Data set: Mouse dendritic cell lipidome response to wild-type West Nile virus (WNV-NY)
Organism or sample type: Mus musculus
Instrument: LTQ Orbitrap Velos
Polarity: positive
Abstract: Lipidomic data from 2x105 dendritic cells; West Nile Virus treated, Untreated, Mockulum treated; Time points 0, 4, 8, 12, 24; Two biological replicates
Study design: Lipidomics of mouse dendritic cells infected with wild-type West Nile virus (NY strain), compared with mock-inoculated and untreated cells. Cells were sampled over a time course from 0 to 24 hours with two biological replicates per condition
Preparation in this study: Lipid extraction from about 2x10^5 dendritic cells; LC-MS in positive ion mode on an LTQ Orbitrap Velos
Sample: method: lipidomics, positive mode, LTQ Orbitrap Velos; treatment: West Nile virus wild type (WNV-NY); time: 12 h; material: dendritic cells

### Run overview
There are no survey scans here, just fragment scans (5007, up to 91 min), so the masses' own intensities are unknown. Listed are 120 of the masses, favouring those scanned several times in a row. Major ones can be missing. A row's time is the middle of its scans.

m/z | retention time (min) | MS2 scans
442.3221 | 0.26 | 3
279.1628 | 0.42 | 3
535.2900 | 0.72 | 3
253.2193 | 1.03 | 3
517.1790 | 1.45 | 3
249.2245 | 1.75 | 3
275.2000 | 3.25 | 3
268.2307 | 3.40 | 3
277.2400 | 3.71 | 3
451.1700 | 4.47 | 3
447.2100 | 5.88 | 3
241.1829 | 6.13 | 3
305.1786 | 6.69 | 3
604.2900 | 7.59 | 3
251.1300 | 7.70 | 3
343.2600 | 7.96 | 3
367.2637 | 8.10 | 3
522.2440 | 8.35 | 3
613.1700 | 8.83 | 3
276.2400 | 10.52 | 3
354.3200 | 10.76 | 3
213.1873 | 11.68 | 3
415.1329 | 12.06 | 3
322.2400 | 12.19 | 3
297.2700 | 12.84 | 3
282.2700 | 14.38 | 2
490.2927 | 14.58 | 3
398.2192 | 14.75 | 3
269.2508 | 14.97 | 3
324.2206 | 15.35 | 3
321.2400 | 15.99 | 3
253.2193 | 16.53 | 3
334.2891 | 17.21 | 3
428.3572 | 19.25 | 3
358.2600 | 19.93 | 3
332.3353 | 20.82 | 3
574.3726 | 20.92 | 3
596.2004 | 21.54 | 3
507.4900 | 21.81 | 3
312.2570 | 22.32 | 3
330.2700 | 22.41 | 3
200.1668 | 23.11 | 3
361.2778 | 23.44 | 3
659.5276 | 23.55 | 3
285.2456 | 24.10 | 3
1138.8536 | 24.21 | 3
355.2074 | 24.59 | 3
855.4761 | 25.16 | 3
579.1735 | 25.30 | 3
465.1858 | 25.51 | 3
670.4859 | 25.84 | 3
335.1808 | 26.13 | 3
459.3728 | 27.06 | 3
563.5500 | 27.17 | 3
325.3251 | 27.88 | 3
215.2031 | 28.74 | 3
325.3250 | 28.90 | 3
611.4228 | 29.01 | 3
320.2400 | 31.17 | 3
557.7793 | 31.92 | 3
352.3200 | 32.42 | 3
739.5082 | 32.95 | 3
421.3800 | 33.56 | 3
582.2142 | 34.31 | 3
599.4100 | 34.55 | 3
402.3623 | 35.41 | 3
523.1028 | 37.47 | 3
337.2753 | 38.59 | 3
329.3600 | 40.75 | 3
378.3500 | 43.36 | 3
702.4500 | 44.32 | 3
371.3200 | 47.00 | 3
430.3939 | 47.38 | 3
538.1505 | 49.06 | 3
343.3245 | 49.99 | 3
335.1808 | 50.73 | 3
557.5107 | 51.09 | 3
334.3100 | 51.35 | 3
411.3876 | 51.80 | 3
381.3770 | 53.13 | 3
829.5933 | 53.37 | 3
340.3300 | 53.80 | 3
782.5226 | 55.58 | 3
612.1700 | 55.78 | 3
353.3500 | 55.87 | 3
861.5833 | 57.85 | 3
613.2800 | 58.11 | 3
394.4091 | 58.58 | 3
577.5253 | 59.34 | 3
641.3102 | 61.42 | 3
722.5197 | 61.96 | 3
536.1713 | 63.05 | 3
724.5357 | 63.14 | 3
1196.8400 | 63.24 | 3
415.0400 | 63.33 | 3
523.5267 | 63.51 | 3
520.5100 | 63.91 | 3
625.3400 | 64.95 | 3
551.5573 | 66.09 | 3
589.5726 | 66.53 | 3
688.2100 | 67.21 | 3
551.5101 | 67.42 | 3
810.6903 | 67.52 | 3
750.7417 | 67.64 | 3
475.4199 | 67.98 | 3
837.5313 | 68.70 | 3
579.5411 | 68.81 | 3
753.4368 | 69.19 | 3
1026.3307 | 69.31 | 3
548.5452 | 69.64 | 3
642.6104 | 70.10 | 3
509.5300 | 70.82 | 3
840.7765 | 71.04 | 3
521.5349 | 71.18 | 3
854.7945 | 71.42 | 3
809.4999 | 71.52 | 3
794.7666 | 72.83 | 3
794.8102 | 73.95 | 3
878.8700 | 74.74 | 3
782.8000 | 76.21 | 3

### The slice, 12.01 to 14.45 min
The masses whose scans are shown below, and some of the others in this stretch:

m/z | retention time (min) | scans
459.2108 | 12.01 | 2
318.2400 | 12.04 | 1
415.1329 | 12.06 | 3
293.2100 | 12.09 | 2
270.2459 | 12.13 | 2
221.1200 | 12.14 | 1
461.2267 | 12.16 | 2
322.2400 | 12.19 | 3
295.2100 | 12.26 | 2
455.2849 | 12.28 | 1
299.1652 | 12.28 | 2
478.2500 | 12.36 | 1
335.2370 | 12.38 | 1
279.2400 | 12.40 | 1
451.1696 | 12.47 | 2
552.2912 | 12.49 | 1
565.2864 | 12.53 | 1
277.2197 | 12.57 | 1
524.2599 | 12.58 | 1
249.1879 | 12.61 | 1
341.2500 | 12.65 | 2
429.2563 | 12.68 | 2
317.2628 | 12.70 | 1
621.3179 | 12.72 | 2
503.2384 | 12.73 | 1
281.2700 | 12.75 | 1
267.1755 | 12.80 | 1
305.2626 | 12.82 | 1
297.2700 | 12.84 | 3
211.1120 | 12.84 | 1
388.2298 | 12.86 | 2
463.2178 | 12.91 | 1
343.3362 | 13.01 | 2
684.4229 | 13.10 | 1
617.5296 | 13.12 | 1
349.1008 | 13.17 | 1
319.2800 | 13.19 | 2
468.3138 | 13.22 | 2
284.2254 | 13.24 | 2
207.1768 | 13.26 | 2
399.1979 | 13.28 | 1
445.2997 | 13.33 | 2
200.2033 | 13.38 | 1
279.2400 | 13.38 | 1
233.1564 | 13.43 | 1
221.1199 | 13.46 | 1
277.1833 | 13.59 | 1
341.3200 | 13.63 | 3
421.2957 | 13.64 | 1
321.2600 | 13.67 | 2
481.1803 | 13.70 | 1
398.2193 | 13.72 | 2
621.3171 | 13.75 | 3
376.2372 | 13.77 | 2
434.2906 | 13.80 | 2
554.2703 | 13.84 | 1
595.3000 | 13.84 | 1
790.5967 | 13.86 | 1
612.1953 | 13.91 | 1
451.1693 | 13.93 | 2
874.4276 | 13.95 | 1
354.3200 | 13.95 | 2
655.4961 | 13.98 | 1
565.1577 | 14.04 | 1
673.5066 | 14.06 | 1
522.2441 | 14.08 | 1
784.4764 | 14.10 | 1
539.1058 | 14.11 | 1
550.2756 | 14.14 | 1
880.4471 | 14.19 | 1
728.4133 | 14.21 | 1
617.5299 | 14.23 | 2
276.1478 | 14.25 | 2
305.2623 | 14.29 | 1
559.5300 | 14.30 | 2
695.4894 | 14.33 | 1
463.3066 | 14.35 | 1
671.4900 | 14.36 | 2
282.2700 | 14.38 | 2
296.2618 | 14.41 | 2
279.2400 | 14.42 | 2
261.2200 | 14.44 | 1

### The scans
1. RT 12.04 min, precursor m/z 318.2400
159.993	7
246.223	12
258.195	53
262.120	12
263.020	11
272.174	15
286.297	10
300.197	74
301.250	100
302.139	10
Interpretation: Tentative composition C18H33NNaO2+. Another ion of the same compound would help confirm this.

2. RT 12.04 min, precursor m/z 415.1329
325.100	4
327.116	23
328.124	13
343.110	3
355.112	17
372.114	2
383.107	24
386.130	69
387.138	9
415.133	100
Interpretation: Ion C24H19N2O5+, likely [M+H]+ of C24H18N2O5; structure open.

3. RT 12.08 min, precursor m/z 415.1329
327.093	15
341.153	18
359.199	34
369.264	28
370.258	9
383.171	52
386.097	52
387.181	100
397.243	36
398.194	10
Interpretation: Ion formula C24H19N2O5+; adduct and structure open. A better scan would help confirm this. Some main peaks are unassigned, so the spectrum may be mixed.

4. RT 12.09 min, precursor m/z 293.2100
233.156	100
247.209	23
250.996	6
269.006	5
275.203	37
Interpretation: Tentative composition C18H29O3+. A better scan would help confirm this.

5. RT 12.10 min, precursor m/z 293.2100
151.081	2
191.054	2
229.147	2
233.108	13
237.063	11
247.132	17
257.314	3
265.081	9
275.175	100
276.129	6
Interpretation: Tentative composition C18H29O3+. A better scan would help confirm this. Some main peaks are unassigned, so the spectrum may be mixed.

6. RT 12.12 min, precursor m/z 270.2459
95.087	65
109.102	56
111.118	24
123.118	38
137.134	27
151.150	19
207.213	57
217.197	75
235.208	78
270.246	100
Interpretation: Ion formula C16H32NO2+; adduct and structure open.

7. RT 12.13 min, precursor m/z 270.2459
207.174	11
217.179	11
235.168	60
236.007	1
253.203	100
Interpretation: Tentative composition C16H32NO2+.

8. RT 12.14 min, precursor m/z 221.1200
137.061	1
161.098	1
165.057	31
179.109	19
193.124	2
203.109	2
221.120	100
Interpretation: Assigned ions: 203.109 C13H15O2+, 179.109 C11H15O2+, 165.057 C9H9O3+. Ion C13H17O3+, likely [M+H]+ of C13H16O3; structure open.

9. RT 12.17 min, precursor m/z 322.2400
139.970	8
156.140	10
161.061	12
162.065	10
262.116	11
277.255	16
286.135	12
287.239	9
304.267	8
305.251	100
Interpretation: Ion formula C19H32NO3+; adduct and structure open. A better scan would help confirm this.

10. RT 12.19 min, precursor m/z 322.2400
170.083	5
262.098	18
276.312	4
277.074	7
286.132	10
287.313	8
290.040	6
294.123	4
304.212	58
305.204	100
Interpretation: Ion formula C19H32NO3+; adduct and structure open. A better scan would help confirm this. Some main peaks are unassigned, so the spectrum may be mixed.

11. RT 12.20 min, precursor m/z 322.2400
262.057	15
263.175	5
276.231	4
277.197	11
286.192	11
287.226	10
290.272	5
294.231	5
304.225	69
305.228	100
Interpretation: Ion formula C19H32NO3+; adduct and structure open. A better scan would help confirm this. Some main peaks are unassigned, so the spectrum may be mixed.

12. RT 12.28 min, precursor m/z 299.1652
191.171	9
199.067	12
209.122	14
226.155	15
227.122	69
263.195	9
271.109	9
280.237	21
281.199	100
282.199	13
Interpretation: Ion formula C17H24NaO3+; adduct and structure open. Another ion of the same compound would help confirm this. Some main peaks are unassigned, so the spectrum may be mixed.

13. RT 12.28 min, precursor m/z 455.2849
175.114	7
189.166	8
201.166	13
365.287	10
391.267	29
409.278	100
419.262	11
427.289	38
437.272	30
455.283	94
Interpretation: Peaks explained: 437.272 C28H37O4+, 427.289 C27H39O4+, 409.278 C27H37O3+, 391.267 C27H35O2+. Tentative composition C28H39O5+.

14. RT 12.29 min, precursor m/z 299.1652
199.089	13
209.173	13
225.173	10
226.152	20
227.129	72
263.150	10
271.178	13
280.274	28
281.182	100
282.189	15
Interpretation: Ion formula C17H24NaO3+; adduct and structure open. Another ion of the same compound would help confirm this. Some main peaks are unassigned, so the spectrum may be mixed.

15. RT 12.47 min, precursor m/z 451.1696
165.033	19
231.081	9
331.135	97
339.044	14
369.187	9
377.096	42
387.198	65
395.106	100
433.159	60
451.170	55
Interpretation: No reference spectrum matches. Ranked ion formulas (unconfirmed): C26H28O5P+, score 0.13. Neutral losses: H2O to 433.159, C4H8 to 395.106.

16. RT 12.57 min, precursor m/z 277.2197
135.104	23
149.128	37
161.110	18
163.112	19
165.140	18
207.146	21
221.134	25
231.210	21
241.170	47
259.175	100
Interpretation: Tentative composition C18H29O2+. A better scan would help confirm this. Some main peaks are unassigned, so the spectrum may be mixed.

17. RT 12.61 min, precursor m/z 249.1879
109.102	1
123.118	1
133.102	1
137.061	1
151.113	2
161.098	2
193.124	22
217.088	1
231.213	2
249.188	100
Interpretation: [M+H]+ of C16H24O2; best candidate, uncertain: 3',5'-Bis(tert-butyl)-4'-hydroxyacetophenone, CC(=O)c1cc(C(C)(C)C)c(O)c(C(C)(C)C)c1.
Structure candidates for C16H24O2 [M+H]+, most likely first:
  3',5'-Bis(tert-butyl)-4'-hydroxyacetophenone, CC(=O)c1cc(C(C)(C)C)c(O)c(C(C)(C)C)c1 0.69
  1-(3,5-ditert-butyl-2-hydroxyphenyl)ethanone, CC(=O)c1cc(C(C)(C)C)cc(C(C)(C)C)c1O 0.03
  7-tert-butyl-2,2,8-trimethyl-3,4-dihydrochromen-6-ol, Cc1c2c(cc(O)c1C(C)(C)C)CCC(C)(C)O2 0.03
  something else 0.25

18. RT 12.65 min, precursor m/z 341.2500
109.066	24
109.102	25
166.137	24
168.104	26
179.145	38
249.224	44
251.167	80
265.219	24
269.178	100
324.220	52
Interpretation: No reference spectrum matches. Ranked ion formulas (unconfirmed): C18H33N2O4+, score 0.47.

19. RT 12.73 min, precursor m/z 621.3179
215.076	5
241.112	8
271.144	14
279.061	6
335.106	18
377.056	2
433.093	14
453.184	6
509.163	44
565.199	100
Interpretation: Ion formula C33H51O7P2+; adduct and structure open. A better scan would help confirm this. Some main peaks are unassigned, so the spectrum may be mixed.

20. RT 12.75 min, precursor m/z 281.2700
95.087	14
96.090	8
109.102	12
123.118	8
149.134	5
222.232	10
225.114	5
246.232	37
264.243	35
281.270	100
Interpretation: Ion formula C18H34NO+; adduct and structure open. What was isolated is the M+1 isotope of that ion.

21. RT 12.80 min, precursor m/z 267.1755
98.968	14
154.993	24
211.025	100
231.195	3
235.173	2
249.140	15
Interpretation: Tentative composition C12H28O4P+. A better scan would help confirm this. Some main peaks are unassigned, so the spectrum may be mixed.

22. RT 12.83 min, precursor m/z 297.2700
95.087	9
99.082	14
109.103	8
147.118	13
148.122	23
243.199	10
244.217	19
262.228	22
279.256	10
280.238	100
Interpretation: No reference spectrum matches. Ranked ion formulas (unconfirmed): C16H33N4O+, score 0.31.

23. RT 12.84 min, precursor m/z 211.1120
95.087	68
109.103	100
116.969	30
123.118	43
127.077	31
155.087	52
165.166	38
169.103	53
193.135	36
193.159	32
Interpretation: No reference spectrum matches. Ranked ion formulas (unconfirmed): C15H15O+, score 0.56. If C15H15O+: peaks explained: 169.103 C13H13+, 155.087 C12H11+, 95.087 C7H11+. Neutral losses: C2H2O to 169.103.

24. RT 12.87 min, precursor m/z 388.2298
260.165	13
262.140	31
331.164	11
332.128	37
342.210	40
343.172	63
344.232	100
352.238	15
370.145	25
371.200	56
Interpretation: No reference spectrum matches. Ranked ion formulas (unconfirmed): C18H34N3O4S+, score 0.41. Neutral losses: C2H7N to 343.172.

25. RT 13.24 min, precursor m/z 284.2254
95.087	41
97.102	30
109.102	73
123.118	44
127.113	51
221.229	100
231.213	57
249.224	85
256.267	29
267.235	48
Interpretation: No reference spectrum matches. Formula: undetermined. Small ions: 97.102 C7H13+.

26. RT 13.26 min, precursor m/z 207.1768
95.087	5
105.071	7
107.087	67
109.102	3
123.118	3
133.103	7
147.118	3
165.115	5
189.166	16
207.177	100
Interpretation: Ion formula C14H23O+; adduct and structure open.

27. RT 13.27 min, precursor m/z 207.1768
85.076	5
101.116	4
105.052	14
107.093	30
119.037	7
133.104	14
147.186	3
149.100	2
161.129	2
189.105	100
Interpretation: Ion formula C14H23O+; adduct and structure open. A better scan would help confirm this. Some main peaks are unassigned, so the spectrum may be mixed.

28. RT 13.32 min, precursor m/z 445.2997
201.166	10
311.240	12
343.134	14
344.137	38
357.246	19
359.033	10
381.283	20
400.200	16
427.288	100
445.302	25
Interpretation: Assigned ions: 427.288 C27H39O4+, 381.283 C26H37O2+, 357.246 C23H33O3+, 311.240 C22H31O+. Tentative composition C27H41O5+.

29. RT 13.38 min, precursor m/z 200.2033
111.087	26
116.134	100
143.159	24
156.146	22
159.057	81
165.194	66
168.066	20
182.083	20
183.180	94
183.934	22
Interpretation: Tentative composition C12H26NO+. Some main peaks are unassigned, so the spectrum may be mixed.

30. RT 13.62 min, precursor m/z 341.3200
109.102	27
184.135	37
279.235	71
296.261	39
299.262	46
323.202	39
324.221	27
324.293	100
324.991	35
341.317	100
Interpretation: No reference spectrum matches. Formula: undetermined. Neutral losses: NH3 to 324.293, C2H7N to 296.261.

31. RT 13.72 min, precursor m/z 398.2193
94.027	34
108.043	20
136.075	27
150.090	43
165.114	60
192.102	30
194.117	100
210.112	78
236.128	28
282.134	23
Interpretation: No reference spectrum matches. Ranked ion formulas (unconfirmed): C20H32NO7+, score 0.30.

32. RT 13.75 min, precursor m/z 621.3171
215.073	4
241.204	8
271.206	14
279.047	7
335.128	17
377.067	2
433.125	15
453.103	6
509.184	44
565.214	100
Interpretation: Ion formula C33H51O7P2+; adduct and structure open. A better scan would help confirm this. Some main peaks are unassigned, so the spectrum may be mixed.

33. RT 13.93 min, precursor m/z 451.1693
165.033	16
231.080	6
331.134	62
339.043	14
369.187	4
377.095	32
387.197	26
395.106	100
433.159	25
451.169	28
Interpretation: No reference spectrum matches. Ranked ion formulas (unconfirmed): C21H28N2O7P+, score 0.10. Neutral losses: H2O to 433.159, C4H8 to 395.106.

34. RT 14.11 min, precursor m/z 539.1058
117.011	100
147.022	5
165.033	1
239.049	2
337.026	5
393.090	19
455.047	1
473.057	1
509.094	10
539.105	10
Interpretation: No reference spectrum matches. Ranked ion formulas (unconfirmed): C16H28O18P+, score 0.10. Neutral losses: CH2O to 509.094.

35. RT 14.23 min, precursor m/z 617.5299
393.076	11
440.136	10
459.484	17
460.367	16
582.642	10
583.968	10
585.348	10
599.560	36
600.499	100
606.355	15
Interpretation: Tentative composition C38H69N2O4+.

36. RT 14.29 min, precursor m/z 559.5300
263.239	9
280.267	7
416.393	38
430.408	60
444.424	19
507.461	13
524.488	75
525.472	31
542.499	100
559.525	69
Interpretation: Tentative composition C36H67N2O2+.

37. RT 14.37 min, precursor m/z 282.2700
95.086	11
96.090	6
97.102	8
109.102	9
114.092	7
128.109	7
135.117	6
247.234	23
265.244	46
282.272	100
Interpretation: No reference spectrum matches. Formula: undetermined. Neutral losses: NH3 to 265.244, H2O + NH3 to 247.234.

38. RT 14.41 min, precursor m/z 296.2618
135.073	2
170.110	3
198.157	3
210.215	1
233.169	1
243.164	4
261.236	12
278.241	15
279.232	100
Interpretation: Ion formula C18H34NO2+; adduct and structure open. A better scan would help confirm this.

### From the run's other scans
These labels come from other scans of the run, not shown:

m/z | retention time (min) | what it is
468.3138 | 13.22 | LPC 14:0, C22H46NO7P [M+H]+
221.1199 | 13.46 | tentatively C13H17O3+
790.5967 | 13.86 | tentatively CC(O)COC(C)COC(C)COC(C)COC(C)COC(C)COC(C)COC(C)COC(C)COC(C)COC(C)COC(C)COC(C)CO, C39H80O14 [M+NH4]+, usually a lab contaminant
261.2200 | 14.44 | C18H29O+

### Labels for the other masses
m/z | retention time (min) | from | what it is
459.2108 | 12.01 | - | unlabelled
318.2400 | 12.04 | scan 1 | tentatively C18H33NNaO2+
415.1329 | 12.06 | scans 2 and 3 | probably C24H18N2O5 [M+H]+
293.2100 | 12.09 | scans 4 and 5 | tentatively C18H29O3+
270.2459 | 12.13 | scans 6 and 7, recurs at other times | C16H32NO2+ (perhaps background, or a peak's tail)
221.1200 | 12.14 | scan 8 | probably C13H16O3 [M+H]+
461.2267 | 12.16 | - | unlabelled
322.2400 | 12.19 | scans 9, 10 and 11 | probably C19H32NO3+
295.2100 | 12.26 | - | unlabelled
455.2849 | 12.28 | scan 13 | tentatively C28H39O5+
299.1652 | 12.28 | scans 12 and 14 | probably C17H24NaO3+ (the spectrum may be mixed)
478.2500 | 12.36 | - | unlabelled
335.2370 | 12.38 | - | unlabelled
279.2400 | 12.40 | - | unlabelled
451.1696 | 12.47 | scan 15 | unlabelled
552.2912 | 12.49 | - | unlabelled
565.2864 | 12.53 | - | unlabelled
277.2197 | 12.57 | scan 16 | tentatively C18H29O2+ (the spectrum may be mixed)
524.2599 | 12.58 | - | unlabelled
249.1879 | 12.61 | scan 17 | tentatively 3',5'-Bis(tert-butyl)-4'-hydroxyacetophenone, C16H24O2 [M+H]+, usually a lab contaminant
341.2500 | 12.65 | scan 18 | unlabelled
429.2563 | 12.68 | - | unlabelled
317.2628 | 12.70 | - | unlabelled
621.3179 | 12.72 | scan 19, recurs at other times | probably C33H51O7P2+ (the spectrum may be mixed) (perhaps background, or a peak's tail)
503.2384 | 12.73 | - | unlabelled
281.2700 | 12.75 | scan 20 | perhaps an isotope peak of C18H34NO+
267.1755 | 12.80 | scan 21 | tentatively C12H28O4P+ (the spectrum may be mixed)
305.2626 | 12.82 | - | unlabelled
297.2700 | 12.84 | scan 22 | unlabelled
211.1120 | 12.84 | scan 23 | unlabelled
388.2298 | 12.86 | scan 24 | unlabelled
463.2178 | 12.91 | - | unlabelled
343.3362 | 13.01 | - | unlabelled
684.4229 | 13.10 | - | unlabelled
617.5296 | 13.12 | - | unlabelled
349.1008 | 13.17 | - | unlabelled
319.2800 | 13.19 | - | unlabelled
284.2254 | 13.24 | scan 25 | unlabelled
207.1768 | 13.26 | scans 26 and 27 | C14H23O+
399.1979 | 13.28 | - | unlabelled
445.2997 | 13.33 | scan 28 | tentatively C27H41O5+
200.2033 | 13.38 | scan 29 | tentatively C12H26NO+ (the spectrum may be mixed)
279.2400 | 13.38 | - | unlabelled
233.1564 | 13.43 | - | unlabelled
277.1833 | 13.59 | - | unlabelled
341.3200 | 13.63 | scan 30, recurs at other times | unlabelled (perhaps background, or a peak's tail)
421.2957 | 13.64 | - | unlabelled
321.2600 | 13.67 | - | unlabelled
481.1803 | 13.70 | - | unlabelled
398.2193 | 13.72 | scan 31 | unlabelled
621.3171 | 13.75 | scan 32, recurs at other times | probably C33H51O7P2+ (the spectrum may be mixed) (perhaps background, or a peak's tail)
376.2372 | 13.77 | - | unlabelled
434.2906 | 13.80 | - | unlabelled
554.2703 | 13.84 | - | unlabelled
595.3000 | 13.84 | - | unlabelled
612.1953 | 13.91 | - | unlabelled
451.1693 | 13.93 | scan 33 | unlabelled
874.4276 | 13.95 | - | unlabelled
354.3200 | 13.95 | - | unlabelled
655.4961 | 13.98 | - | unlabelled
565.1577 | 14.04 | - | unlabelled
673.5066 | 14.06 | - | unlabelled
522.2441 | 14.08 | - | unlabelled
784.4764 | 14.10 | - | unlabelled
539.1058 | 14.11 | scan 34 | unlabelled
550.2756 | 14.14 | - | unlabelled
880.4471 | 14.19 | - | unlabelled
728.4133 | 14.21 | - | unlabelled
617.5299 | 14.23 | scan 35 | tentatively C38H69N2O4+
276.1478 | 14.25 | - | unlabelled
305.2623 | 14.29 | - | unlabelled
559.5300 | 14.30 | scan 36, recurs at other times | tentatively C36H67N2O2+ (perhaps background, or a peak's tail)
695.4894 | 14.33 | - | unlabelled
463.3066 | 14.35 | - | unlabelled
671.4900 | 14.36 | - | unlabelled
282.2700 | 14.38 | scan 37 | unlabelled
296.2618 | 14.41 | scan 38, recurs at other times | probably C18H34NO2+ (perhaps background, or a peak's tail)
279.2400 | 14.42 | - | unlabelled